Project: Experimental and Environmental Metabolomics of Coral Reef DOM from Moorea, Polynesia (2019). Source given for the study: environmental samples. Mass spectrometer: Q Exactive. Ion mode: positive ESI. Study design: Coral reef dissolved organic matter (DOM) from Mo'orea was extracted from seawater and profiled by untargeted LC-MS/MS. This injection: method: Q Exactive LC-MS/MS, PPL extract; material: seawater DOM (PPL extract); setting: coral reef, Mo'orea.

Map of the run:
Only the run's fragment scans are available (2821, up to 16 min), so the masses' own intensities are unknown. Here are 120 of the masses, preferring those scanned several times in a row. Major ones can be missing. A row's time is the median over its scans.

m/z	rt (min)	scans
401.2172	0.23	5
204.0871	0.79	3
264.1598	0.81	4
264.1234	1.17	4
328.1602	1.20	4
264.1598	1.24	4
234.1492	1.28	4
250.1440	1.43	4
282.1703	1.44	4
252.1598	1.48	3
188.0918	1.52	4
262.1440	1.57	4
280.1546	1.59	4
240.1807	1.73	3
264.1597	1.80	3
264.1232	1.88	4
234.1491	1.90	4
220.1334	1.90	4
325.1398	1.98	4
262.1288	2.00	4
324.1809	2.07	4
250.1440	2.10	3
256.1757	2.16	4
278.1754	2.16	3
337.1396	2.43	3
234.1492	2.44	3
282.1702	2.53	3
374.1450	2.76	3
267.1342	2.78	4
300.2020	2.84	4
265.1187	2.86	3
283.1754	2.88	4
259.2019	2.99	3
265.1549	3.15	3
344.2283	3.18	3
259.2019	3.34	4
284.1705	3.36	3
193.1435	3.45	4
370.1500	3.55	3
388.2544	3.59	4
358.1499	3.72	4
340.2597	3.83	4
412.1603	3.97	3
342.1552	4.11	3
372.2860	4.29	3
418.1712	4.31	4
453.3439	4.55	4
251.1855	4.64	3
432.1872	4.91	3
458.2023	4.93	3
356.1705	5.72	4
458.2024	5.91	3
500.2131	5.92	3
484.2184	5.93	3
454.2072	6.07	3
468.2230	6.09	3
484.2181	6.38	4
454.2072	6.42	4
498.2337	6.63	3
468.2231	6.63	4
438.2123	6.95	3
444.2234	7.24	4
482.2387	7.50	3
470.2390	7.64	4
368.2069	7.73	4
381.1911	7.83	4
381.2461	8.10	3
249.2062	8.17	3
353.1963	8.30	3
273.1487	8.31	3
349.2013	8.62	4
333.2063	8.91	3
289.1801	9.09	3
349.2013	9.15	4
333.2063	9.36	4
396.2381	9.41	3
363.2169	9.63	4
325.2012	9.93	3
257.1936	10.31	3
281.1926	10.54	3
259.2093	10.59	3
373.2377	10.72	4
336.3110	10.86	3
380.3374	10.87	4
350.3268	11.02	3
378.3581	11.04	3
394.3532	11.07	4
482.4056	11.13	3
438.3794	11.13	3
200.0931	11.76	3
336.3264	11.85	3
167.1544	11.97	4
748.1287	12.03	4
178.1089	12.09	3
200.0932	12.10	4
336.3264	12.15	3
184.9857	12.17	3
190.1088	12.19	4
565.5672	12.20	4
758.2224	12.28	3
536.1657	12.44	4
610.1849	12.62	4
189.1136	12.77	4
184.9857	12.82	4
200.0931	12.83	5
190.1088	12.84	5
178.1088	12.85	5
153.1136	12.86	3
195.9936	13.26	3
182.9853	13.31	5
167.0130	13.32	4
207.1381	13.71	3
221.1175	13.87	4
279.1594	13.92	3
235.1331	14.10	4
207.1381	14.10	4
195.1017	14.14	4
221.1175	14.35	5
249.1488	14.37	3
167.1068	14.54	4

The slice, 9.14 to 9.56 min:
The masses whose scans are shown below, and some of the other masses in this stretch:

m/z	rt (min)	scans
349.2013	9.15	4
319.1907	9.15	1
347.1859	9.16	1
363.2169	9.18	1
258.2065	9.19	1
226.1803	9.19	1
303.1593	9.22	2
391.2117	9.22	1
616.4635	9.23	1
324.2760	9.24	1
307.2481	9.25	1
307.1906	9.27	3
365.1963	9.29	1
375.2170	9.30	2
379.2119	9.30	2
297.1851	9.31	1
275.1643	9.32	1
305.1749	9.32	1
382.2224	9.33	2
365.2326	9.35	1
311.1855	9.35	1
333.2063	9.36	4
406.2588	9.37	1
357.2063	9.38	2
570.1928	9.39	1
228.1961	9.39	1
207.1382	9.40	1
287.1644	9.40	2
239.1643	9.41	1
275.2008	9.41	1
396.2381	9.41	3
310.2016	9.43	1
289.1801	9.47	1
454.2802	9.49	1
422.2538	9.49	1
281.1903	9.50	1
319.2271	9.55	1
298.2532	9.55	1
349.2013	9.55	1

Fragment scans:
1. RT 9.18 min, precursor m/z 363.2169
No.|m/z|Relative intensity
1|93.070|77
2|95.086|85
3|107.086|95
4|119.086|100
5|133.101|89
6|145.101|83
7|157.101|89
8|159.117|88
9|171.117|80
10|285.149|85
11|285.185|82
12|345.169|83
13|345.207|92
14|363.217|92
Ion C21H31O5+, likely [M+H]+ of C21H30O5; structure open.
Peak formulas, by exact mass: 93.070 = C7H9+; 95.086 = C7H11+; 107.086 = C8H11+; 119.086 = C9H11+; 133.101 = C10H13+; 145.101 = C11H13+; 157.101 = C12H13+; 159.117 = C12H15+; 171.117 = C13H15+; 285.149 = C18H21O3+; 285.185 = C19H25O2+ loss of C2H6O3; 345.207 = C21H29O4+ loss of H2O; 363.217 = C21H31O5+ precursor

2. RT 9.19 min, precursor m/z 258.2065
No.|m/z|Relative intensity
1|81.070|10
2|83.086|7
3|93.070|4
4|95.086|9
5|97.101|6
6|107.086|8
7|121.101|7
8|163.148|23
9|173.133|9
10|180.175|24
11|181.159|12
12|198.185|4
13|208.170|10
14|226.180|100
The ion is C14H28NO3+. Likely class: Fatty Acyls.
Peak formulas, by exact mass: 81.070 = C6H9+; 83.086 = C6H11+; 95.086 = C7H11+; 97.101 = C7H13+; 107.086 = C8H11+; 121.101 = C9H13+; 163.148 = C12H19+; 173.133 = C13H17+; 180.175 = C12H22N+ loss of C2H6O3; 181.159 = C12H21O+ loss of C2H7NO2; 198.185 = C12H24NO+ loss of C2H4O2; 208.170 = C13H22NO+; 226.180 = C13H24NO2+ loss of CH4O

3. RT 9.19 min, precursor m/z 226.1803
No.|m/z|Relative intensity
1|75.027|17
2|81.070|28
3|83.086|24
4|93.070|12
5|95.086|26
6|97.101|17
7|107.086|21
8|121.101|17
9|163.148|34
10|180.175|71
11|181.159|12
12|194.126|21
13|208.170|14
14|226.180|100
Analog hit: Brassylic acid | O=C(O)CCCCCCCCCCCC(=O)O | [M+H-H2O]+ | delta -0.9840 | +HN -O. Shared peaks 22, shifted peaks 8. Ion formula C13H24NO2+. Treat the relationship as a lead only.
Peak formulas, by exact mass: 81.070 = C6H9+; 83.086 = C6H11+; 93.070 = C7H9+; 95.086 = C7H11+; 97.101 = C7H13+; 107.086 = C8H11+; 121.101 = C9H13+; 163.148 = C12H19+ loss of CH5NO2; 180.175 = C12H22N+ loss of CH2O2; 181.159 = C12H21O+ loss of CH3NO; 208.170 = C13H22NO+ loss of H2O; 226.180 = C13H24NO2+ precursor

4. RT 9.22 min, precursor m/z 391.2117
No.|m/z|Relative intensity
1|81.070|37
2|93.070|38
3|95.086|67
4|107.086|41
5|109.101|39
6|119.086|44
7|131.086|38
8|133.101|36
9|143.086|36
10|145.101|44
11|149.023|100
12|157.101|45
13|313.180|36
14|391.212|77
The ion is C22H31O6+.
Peak formulas, by exact mass: 81.070 = C6H9+; 93.070 = C7H9+; 95.086 = C7H11+; 107.086 = C8H11+; 109.101 = C8H13+; 119.086 = C9H11+; 131.086 = C10H11+; 133.101 = C10H13+; 143.086 = C11H11+; 145.101 = C11H13+; 149.023 = C8H5O3+; 157.101 = C12H13+; 313.180 = C20H25O3+ loss of C2H6O3; 391.212 = C22H31O6+ precursor

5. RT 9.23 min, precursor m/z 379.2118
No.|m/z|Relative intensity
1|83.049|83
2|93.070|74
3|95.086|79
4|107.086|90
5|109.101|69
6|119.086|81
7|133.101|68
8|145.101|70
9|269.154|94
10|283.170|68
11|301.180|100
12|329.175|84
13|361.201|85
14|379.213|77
The ion is C21H31O6+.
Peak formulas, by exact mass: 83.049 = C5H7O+; 93.070 = C7H9+; 95.086 = C7H11+; 107.086 = C8H11+; 109.101 = C8H13+; 119.086 = C9H11+; 133.101 = C10H13+; 145.101 = C11H13+; 269.154 = C18H21O2+; 283.170 = C19H23O2+; 301.180 = C19H25O3+ loss of C2H6O3; 329.175 = C20H25O4+; 361.201 = C21H29O5+ loss of H2O; 379.213 = C21H31O6+ precursor

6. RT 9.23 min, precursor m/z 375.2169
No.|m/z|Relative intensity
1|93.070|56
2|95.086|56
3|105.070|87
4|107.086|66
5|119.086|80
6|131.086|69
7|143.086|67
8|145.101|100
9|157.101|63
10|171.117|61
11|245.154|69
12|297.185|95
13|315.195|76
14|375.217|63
The ion is C22H31O5+.
Peak formulas, by exact mass: 93.070 = C7H9+; 95.086 = C7H11+; 105.070 = C8H9+; 107.086 = C8H11+; 119.086 = C9H11+; 131.086 = C10H11+; 143.086 = C11H11+; 145.101 = C11H13+; 157.101 = C12H13+; 171.117 = C13H15+; 245.154 = C16H21O2+; 297.185 = C20H25O2+ loss of C2H6O3; 315.195 = C20H27O3+ loss of C2H4O2; 375.217 = C22H31O5+ precursor

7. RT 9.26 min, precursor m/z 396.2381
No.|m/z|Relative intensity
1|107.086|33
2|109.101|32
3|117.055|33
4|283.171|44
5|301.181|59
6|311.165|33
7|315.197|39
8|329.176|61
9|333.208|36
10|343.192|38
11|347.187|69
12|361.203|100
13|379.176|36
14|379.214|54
Ion C21H34NO6+, likely [M+NH4]+ of C21H30O6; structure open.
Peak formulas, by exact mass: 107.086 = C8H11+; 109.101 = C8H13+; 117.055 = C5H9O3+; 283.171 = C19H23O2+; 301.181 = C19H25O3+; 311.165 = C20H23O3+

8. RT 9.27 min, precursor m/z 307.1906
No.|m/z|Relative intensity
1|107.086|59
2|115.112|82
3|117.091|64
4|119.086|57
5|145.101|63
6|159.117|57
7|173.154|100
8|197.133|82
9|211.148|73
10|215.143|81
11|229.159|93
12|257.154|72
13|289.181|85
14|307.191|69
The ion is C18H27O4+.
Peak formulas, by exact mass: 107.086 = C8H11+; 115.112 = C7H15O+; 117.091 = C6H13O2+; 119.086 = C9H11+; 145.101 = C11H13+; 159.117 = C12H15+; 173.154 = C10H21O2+; 197.133 = C15H17+; 211.148 = C16H19+; 215.143 = C15H19O+ loss of C3H8O3; 229.159 = C16H21O+ loss of C2H6O3; 257.154 = C17H21O2+; 289.181 = C18H25O3+ loss of H2O; 307.191 = C18H27O4+ precursor

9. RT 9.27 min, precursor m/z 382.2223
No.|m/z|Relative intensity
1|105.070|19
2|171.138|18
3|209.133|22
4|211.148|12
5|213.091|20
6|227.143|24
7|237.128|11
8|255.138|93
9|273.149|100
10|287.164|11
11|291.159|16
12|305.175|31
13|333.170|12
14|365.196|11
Ion C20H32NO6+, likely [M+NH4]+ of C20H28O6; structure open.
Peak formulas, by exact mass: 105.070 = C8H9+; 171.138 = C10H19O2+; 209.133 = C16H17+; 237.128 = C17H17O+; 255.138 = C17H19O2+; 273.149 = C17H21O3+; 287.164 = C18H23O3+; 291.159 = C17H23O4+ loss of C3H9NO2; 305.175 = C18H25O4+ loss of C2H7NO2; 333.170 = C19H25O5+; 365.196 = C20H29O6+ loss of NH3

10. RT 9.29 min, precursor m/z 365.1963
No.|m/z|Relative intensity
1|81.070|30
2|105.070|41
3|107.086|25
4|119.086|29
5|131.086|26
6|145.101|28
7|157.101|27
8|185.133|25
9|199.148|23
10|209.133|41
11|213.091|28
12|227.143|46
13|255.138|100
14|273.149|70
Ion C20H29O6+, likely [M+H]+ of C20H28O6; structure open.
Peak formulas, by exact mass: 81.070 = C6H9+; 105.070 = C8H9+; 107.086 = C8H11+; 119.086 = C9H11+; 131.086 = C10H11+; 145.101 = C11H13+; 157.101 = C12H13+; 185.133 = C14H17+; 199.148 = C15H19+; 227.143 = C16H19O+; 255.138 = C17H19O2+; 273.149 = C17H21O3+ loss of C3H8O3

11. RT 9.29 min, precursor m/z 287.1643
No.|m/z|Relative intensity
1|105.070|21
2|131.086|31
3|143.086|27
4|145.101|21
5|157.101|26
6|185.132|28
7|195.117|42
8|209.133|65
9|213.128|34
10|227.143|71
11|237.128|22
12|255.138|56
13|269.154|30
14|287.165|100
The ion is C18H23O3+.
Peak formulas, by exact mass: 105.070 = C8H9+; 131.086 = C10H11+; 143.086 = C11H11+; 145.101 = C11H13+; 157.101 = C12H13+; 185.132 = C14H17+; 195.117 = C15H15+ loss of C3H8O3; 209.133 = C16H17+ loss of C2H6O3; 213.128 = C15H17O+ loss of C3H6O2; 227.143 = C16H19O+ loss of C2H4O2; 237.128 = C17H17O+; 255.138 = C17H19O2+ loss of CH4O; 269.154 = C18H21O2+ loss of H2O; 287.165 = C18H23O3+ precursor

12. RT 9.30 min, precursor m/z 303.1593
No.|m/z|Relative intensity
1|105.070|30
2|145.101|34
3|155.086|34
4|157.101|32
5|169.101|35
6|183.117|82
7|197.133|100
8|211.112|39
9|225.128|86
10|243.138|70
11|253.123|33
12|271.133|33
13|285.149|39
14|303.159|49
The ion is C18H23O4+.
Peak formulas, by exact mass: 105.070 = C8H9+; 145.101 = C11H13+; 155.086 = C12H11+; 157.101 = C12H13+; 169.101 = C13H13+; 183.117 = C14H15+; 197.133 = C15H17+; 211.112 = C15H15O+ loss of C3H8O3; 225.128 = C16H17O+ loss of C2H6O3; 243.138 = C16H19O2+ loss of C2H4O2; 253.123 = C17H17O2+; 271.133 = C17H19O3+ loss of CH4O; 285.149 = C18H21O3+ loss of H2O; 303.159 = C18H23O4+ precursor

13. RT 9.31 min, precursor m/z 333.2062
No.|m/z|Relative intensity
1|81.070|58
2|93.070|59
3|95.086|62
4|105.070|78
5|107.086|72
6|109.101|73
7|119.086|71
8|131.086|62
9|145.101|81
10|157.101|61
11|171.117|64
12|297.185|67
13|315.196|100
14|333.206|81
The ion is C20H29O4+.
Peak formulas, by exact mass: 81.070 = C6H9+; 93.070 = C7H9+; 95.086 = C7H11+; 105.070 = C8H9+; 107.086 = C8H11+; 109.101 = C8H13+; 119.086 = C9H11+; 131.086 = C10H11+; 145.101 = C11H13+; 157.101 = C12H13+; 171.117 = C13H15+; 297.185 = C20H25O2+ loss of 2 H2O; 315.196 = C20H27O3+ loss of H2O; 333.206 = C20H29O4+ precursor

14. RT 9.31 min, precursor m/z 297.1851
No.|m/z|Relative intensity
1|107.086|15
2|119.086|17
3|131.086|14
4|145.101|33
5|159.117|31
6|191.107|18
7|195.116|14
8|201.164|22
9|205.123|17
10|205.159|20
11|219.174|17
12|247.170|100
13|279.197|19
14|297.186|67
The ion is C20H25O2+.
Peak formulas, by exact mass: 107.086 = C8H11+; 119.086 = C9H11+; 131.086 = C10H11+; 145.101 = C11H13+; 159.117 = C12H15+; 191.107 = C12H15O2+; 195.116 = C15H15+; 201.164 = C15H21+ loss of C5H4O2; 205.123 = C13H17O2+ loss of C7H8; 205.159 = C14H21O+ loss of C6H4O; 247.170 = C16H23O2+ loss of C4H2; 297.186 = C20H25O2+ precursor

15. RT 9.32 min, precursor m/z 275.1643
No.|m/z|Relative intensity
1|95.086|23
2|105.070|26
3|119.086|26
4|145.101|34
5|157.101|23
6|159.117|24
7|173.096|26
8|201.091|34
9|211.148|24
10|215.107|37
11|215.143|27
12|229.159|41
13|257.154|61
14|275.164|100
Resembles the [M+H]+ spectrum of parthenolide (C=C1C(=O)OC2C1CCC(C)=CCCC1(C)OC21, m/z 249.1485); the precursor differs by +C2H2. 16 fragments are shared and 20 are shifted. That gives C17H22O3 ([M+H]+). Likely change: C2H2 more (two carbons and a double bond). The formula is firmer than the structure.
Peak formulas, by exact mass: 95.086 = C7H11+; 105.070 = C8H9+; 119.086 = C9H11+; 145.101 = C11H13+; 157.101 = C12H13+; 159.117 = C12H15+; 173.096 = C12H13O+; 201.091 = C13H13O2+ loss of C4H10O; 211.148 = C16H19+ loss of CH2O2 + H2O; 215.107 = C14H15O2+ loss of C3H8O; 215.143 = C15H19O+ loss of C2H4O2; 229.159 = C16H21O+ loss of CH2O2; 257.154 = C17H21O2+ loss of H2O; 275.164 = C17H23O3+ precursor

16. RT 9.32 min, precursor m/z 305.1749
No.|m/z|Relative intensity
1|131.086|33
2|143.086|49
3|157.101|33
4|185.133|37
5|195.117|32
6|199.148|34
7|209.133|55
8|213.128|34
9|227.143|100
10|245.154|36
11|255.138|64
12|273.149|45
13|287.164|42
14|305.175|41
The ion is C18H25O4+.
Peak formulas, by exact mass: 131.086 = C10H11+; 143.086 = C11H11+; 157.101 = C12H13+; 185.133 = C14H17+; 195.117 = C15H15+; 199.148 = C15H19+; 209.133 = C16H17+; 213.128 = C15H17O+ loss of C3H8O3; 227.143 = C16H19O+ loss of C2H6O3; 245.154 = C16H21O2+ loss of C2H4O2; 255.138 = C17H19O2+; 273.149 = C17H21O3+ loss of CH4O; 287.164 = C18H23O3+ loss of H2O; 305.175 = C18H25O4+ precursor

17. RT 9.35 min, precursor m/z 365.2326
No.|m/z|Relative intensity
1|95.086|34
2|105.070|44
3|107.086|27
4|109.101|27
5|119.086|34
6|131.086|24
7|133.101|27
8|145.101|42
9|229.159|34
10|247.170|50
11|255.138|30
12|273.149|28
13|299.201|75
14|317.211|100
The ion is C21H33O5+.
Peak formulas, by exact mass: 95.086 = C7H11+; 105.070 = C8H9+; 107.086 = C8H11+; 109.101 = C8H13+; 119.086 = C9H11+; 131.086 = C10H11+; 133.101 = C10H13+; 145.101 = C11H13+; 229.159 = C16H21O+; 247.170 = C16H23O2+; 299.201 = C20H27O2+; 317.211 = C20H29O3+ loss of CH4O2

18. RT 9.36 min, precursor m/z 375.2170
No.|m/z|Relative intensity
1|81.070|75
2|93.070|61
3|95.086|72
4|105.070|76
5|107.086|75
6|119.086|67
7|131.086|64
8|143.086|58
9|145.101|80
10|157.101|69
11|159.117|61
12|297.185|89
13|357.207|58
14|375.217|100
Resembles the [M+H]+ spectrum of Hydrocortisone (CC12CCC(=O)C=C1CCC1C2C(O)CC2(C)C1CCC2(O)C(=O)CO, m/z 363.2166); the precursor differs by +C. (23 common, 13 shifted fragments) Formula C22H30O5, [M+H]+. Treat the relationship as a lead only.
Peak formulas, by exact mass: 81.070 = C6H9+; 93.070 = C7H9+; 95.086 = C7H11+; 105.070 = C8H9+; 107.086 = C8H11+; 119.086 = C9H11+; 131.086 = C10H11+; 143.086 = C11H11+; 145.101 = C11H13+; 157.101 = C12H13+; 159.117 = C12H15+; 297.185 = C20H25O2+ loss of C2H6O3; 375.217 = C22H31O5+ precursor

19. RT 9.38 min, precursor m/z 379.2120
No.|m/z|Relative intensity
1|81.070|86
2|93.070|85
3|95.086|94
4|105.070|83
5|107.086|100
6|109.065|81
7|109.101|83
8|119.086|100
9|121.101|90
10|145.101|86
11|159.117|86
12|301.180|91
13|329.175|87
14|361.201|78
The ion is C21H31O6+.
Peak formulas, by exact mass: 81.070 = C6H9+; 93.070 = C7H9+; 95.086 = C7H11+; 105.070 = C8H9+; 107.086 = C8H11+; 109.065 = C7H9O+; 109.101 = C8H13+; 119.086 = C9H11+; 121.101 = C9H13+; 145.101 = C11H13+; 159.117 = C12H15+; 301.180 = C19H25O3+ loss of C2H6O3; 329.175 = C20H25O4+; 361.201 = C21H29O5+ loss of H2O

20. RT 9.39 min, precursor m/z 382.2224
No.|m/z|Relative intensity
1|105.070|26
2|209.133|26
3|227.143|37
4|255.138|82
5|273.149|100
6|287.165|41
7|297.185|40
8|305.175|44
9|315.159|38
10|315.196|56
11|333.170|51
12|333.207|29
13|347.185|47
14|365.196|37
Ion C20H32NO6+, likely [M+NH4]+ of C20H28O6; structure open.
Peak formulas, by exact mass: 105.070 = C8H9+; 209.133 = C16H17+; 255.138 = C17H19O2+; 273.149 = C17H21O3+; 287.165 = C18H23O3+; 305.175 = C18H25O4+ loss of C2H7NO2; 315.159 = C19H23O4+; 333.170 = C19H25O5+; 347.185 = C20H27O5+ loss of H2O + NH3; 365.196 = C20H29O6+ loss of NH3

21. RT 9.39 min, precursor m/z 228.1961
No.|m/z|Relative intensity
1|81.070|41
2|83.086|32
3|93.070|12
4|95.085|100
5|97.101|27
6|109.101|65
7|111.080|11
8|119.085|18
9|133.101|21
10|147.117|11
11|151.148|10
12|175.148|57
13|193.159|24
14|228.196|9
The ion is C13H26NO2+. Likely class: Fatty Acyls.
Peak formulas, by exact mass: 81.070 = C6H9+; 83.086 = C6H11+; 93.070 = C7H9+; 95.085 = C7H11+; 97.101 = C7H13+; 109.101 = C8H13+; 111.080 = C7H11O+; 119.085 = C9H11+; 133.101 = C10H13+; 147.117 = C11H15+; 151.148 = C11H19+ loss of C2H7NO2; 175.148 = C13H19+ loss of 2 H2O + NH3; 193.159 = C13H21O+ loss of H2O + NH3; 228.196 = C13H26NO2+ precursor

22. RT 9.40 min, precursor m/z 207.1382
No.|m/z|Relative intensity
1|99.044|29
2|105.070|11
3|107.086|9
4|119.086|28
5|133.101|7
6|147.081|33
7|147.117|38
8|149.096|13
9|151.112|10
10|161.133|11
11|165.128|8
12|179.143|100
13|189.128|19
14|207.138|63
The ion is C13H19O2+.
Peak formulas, by exact mass: 99.044 = C5H7O2+; 105.070 = C8H9+; 107.086 = C8H11+; 119.086 = C9H11+ loss of C4H8O2; 133.101 = C10H13+ loss of C3H6O2; 147.081 = C10H11O+ loss of C3H8O; 147.117 = C11H15+ loss of C2H4O2; 149.096 = C10H13O+ loss of C3H6O; 151.112 = C10H15O+ loss of C3H4O; 161.133 = C12H17+ loss of CH2O2; 165.128 = C11H17O+ loss of C2H2O; 179.143 = C12H19O+ loss of CO; 189.128 = C13H17O+ loss of H2O; 207.138 = C13H19O2+ precursor

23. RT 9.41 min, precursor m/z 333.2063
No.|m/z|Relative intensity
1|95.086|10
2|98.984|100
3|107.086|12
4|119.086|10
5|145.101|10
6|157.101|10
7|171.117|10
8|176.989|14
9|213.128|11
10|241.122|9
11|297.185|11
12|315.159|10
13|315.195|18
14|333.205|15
The ion is C20H29O4+.

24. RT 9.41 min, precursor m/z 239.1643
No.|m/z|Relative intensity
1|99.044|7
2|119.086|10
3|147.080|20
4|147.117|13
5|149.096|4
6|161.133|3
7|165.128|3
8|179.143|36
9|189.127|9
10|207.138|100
Ion C14H23O3+, likely [M+H]+ of C14H22O3; structure open.
Peak formulas, by exact mass: 99.044 = C5H7O2+; 119.086 = C9H11+; 147.117 = C11H15+ loss of C3H8O3; 179.143 = C12H19O+ loss of C2H4O2; 189.127 = C13H17O+; 207.138 = C13H19O2+ loss of CH4O

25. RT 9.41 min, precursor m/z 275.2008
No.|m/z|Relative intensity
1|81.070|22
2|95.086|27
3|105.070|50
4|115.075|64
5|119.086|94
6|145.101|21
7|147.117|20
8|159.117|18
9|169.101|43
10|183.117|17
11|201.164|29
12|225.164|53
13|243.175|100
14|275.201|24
The ion is C18H27O2+.
Peak formulas, by exact mass: 81.070 = C6H9+; 95.086 = C7H11+; 105.070 = C8H9+; 115.075 = C6H11O2+; 119.086 = C9H11+; 145.101 = C11H13+; 147.117 = C11H15+; 159.117 = C12H15+; 201.164 = C15H21+ loss of C3H6O2; 225.164 = C17H21+; 243.175 = C17H23O+ loss of CH4O; 275.201 = C18H27O2+ precursor

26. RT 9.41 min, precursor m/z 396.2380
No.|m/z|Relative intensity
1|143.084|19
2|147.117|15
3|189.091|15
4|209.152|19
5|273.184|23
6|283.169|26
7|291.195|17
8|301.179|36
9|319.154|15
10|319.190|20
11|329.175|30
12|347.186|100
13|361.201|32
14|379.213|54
Ion C21H34NO6+, likely [M+NH4]+ of C21H30O6; structure open.
Peak formulas, by exact mass: 147.117 = C11H15+; 189.091 = C12H13O2+; 291.195 = C18H27O3+; 301.179 = C19H25O3+; 319.154 = C18H23O5+; 319.190 = C19H27O4+ loss of C2H7NO2; 329.175 = C20H25O4+; 347.186 = C20H27O5+; 361.201 = C21H29O5+ loss of H2O + NH3; 379.213 = C21H31O6+ loss of NH3

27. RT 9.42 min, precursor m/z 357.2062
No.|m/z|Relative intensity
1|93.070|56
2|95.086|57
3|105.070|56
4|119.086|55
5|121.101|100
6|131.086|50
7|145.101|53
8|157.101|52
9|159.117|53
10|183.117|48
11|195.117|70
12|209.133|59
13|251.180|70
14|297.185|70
Elutes with scan 18, and together they fit one molecule, C22H30O5, as [M+H]+ there and [M+H-H2O]+ here. The ion is then C22H29O4+.
Peak formulas, by exact mass: 93.070 = C7H9+; 95.086 = C7H11+; 105.070 = C8H9+; 119.086 = C9H11+; 121.101 = C9H13+; 131.086 = C10H11+; 145.101 = C11H13+; 157.101 = C12H13+; 159.117 = C12H15+; 183.117 = C14H15+; 195.117 = C15H15+; 209.133 = C16H17+; 251.180 = C19H23+; 297.185 = C20H25O2+ loss of C2H4O2

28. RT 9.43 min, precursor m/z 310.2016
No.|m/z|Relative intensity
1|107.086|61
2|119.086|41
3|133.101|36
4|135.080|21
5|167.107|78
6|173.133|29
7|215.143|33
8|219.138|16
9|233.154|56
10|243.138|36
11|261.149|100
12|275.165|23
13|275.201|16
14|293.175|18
The ion is C17H28NO4+.
Peak formulas, by exact mass: 107.086 = C8H11+; 119.086 = C9H11+; 133.101 = C10H13+; 135.080 = C9H11O+; 167.107 = C10H15O2+; 173.133 = C13H17+; 215.143 = C15H19O+; 219.138 = C14H19O2+ loss of C3H9NO2; 233.154 = C15H21O2+ loss of C2H7NO2; 243.138 = C16H19O2+; 261.149 = C16H21O3+; 275.165 = C17H23O3+ loss of H2O + NH3; 293.175 = C17H25O4+ loss of NH3

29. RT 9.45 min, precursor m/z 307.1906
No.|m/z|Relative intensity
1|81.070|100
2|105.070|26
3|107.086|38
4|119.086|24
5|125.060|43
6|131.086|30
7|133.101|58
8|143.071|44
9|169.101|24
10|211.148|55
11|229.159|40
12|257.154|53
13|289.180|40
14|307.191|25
The ion is C18H27O4+.
Peak formulas, by exact mass: 81.070 = C6H9+; 105.070 = C8H9+; 107.086 = C8H11+; 119.086 = C9H11+; 125.060 = C7H9O2+; 131.086 = C10H11+; 133.101 = C10H13+; 143.071 = C7H11O3+; 211.148 = C16H19+; 229.159 = C16H21O+ loss of C2H6O3; 257.154 = C17H21O2+; 289.180 = C18H25O3+ loss of H2O; 307.191 = C18H27O4+ precursor

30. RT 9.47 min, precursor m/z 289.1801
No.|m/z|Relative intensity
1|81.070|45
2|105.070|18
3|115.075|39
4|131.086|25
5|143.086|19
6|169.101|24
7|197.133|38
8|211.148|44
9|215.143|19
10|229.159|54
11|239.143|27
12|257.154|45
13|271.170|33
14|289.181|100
The ion is C18H25O3+.
Peak formulas, by exact mass: 81.070 = C6H9+; 105.070 = C8H9+; 115.075 = C6H11O2+; 131.086 = C10H11+; 143.086 = C11H11+; 169.101 = C13H13+; 197.133 = C15H17+ loss of C3H8O3; 211.148 = C16H19+ loss of C2H6O3; 215.143 = C15H19O+ loss of C3H6O2; 229.159 = C16H21O+ loss of C2H4O2; 239.143 = C17H19O+; 257.154 = C17H21O2+ loss of CH4O; 271.170 = C18H23O2+ loss of H2O; 289.181 = C18H25O3+ precursor

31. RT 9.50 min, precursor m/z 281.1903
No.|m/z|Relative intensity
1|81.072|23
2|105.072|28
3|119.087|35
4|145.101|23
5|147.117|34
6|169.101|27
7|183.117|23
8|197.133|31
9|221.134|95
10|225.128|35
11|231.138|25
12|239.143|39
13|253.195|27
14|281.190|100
The ion is C20H25O+.
Peak formulas, by exact mass: 145.101 = C11H13+; 147.117 = C11H15+; 169.101 = C13H13+; 183.117 = C14H15+ loss of C6H10O; 197.133 = C15H17+ loss of C5H8O; 221.134 = C17H17+ loss of C3H8O; 225.128 = C16H17O+ loss of C4H8; 239.143 = C17H19O+ loss of C3H6; 253.195 = C19H25+ loss of CO; 281.190 = C20H25O+ precursor

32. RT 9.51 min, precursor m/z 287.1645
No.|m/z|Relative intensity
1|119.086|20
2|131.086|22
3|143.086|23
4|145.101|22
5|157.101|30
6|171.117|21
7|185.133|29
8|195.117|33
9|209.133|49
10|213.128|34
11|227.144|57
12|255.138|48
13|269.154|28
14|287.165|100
The ion is C18H23O3+.
Peak formulas, by exact mass: 119.086 = C9H11+; 131.086 = C10H11+; 143.086 = C11H11+; 145.101 = C11H13+; 157.101 = C12H13+; 171.117 = C13H15+; 185.133 = C14H17+; 195.117 = C15H15+ loss of C3H8O3; 209.133 = C16H17+ loss of C2H6O3; 213.128 = C15H17O+ loss of C3H6O2; 227.144 = C16H19O+ loss of C2H4O2; 255.138 = C17H19O2+ loss of CH4O; 269.154 = C18H21O2+ loss of H2O; 287.165 = C18H23O3+ precursor

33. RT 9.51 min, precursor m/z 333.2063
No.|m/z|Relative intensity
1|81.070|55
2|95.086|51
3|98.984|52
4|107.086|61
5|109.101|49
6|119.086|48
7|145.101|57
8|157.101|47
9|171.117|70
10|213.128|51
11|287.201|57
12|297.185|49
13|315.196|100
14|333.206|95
The ion is C20H29O4+.
Peak formulas, by exact mass: 81.070 = C6H9+; 95.086 = C7H11+; 107.086 = C8H11+; 109.101 = C8H13+; 119.086 = C9H11+; 145.101 = C11H13+; 157.101 = C12H13+; 171.117 = C13H15+; 213.128 = C15H17O+; 287.201 = C19H27O2+ loss of CH2O2; 297.185 = C20H25O2+ loss of 2 H2O; 315.196 = C20H27O3+ loss of H2O; 333.206 = C20H29O4+ precursor

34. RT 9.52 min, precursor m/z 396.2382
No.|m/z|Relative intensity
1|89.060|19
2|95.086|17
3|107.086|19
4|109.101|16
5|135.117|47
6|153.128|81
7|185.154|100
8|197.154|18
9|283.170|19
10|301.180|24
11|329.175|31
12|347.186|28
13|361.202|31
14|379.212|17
Ion C21H34NO6+, likely [M+NH4]+ of C21H30O6; structure open.
Peak formulas, by exact mass: 95.086 = C7H11+; 107.086 = C8H11+; 109.101 = C8H13+; 135.117 = C10H15+; 153.128 = C10H17O+; 185.154 = C11H21O2+; 197.154 = C12H21O2+; 283.170 = C19H23O2+; 301.180 = C19H25O3+; 329.175 = C20H25O4+; 347.186 = C20H27O5+; 361.202 = C21H29O5+ loss of H2O + NH3; 379.212 = C21H31O6+ loss of NH3

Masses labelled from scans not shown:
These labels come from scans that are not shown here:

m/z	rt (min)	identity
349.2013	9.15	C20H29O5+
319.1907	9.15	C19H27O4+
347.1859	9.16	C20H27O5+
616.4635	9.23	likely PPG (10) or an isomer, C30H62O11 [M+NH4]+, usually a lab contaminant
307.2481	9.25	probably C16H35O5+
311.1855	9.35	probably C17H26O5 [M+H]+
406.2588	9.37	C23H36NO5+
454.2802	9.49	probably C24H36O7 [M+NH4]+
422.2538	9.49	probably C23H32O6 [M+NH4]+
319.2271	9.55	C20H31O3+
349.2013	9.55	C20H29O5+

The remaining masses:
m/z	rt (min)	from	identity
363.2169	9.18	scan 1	probably C21H30O5 [M+H]+
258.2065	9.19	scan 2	C14H28NO3+
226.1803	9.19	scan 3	C13H24NO2+
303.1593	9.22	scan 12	C18H23O4+
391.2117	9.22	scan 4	C22H31O6+
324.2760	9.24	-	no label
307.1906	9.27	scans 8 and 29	C18H27O4+
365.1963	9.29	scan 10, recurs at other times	probably C20H28O6 [M+H]+ (perhaps background, or a peak's tail)
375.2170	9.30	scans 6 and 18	probably C22H30O5 [M+H]+
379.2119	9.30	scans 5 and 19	C21H31O6+
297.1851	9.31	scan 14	C20H25O2+
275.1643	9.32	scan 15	probably C17H22O3 [M+H]+
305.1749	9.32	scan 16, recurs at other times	C18H25O4+ (perhaps background, or a peak's tail)
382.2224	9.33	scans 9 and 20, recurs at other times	probably C20H28O6 [M+NH4]+ (perhaps background, or a peak's tail)
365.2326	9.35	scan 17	C21H33O5+
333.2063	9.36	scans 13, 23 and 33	C20H29O4+
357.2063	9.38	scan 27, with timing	probably [M+H-H2O]+ of the molecule that gives 375.2170 (C22H30O5)
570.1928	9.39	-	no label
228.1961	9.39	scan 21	C13H26NO2+
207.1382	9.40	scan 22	C13H19O2+
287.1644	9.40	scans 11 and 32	C18H23O3+
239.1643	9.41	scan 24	probably C14H22O3 [M+H]+
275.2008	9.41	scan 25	C18H27O2+
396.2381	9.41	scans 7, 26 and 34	probably C21H30O6 [M+NH4]+
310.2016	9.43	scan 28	C17H28NO4+
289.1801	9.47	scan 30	C18H25O3+
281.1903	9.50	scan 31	C20H25O+
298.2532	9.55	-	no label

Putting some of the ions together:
- At 9.30 min, 2 masses probably come from one molecule, C22H30O5: 375.2170 [M+H]+ and 357.2063 [M+H-H2O]+.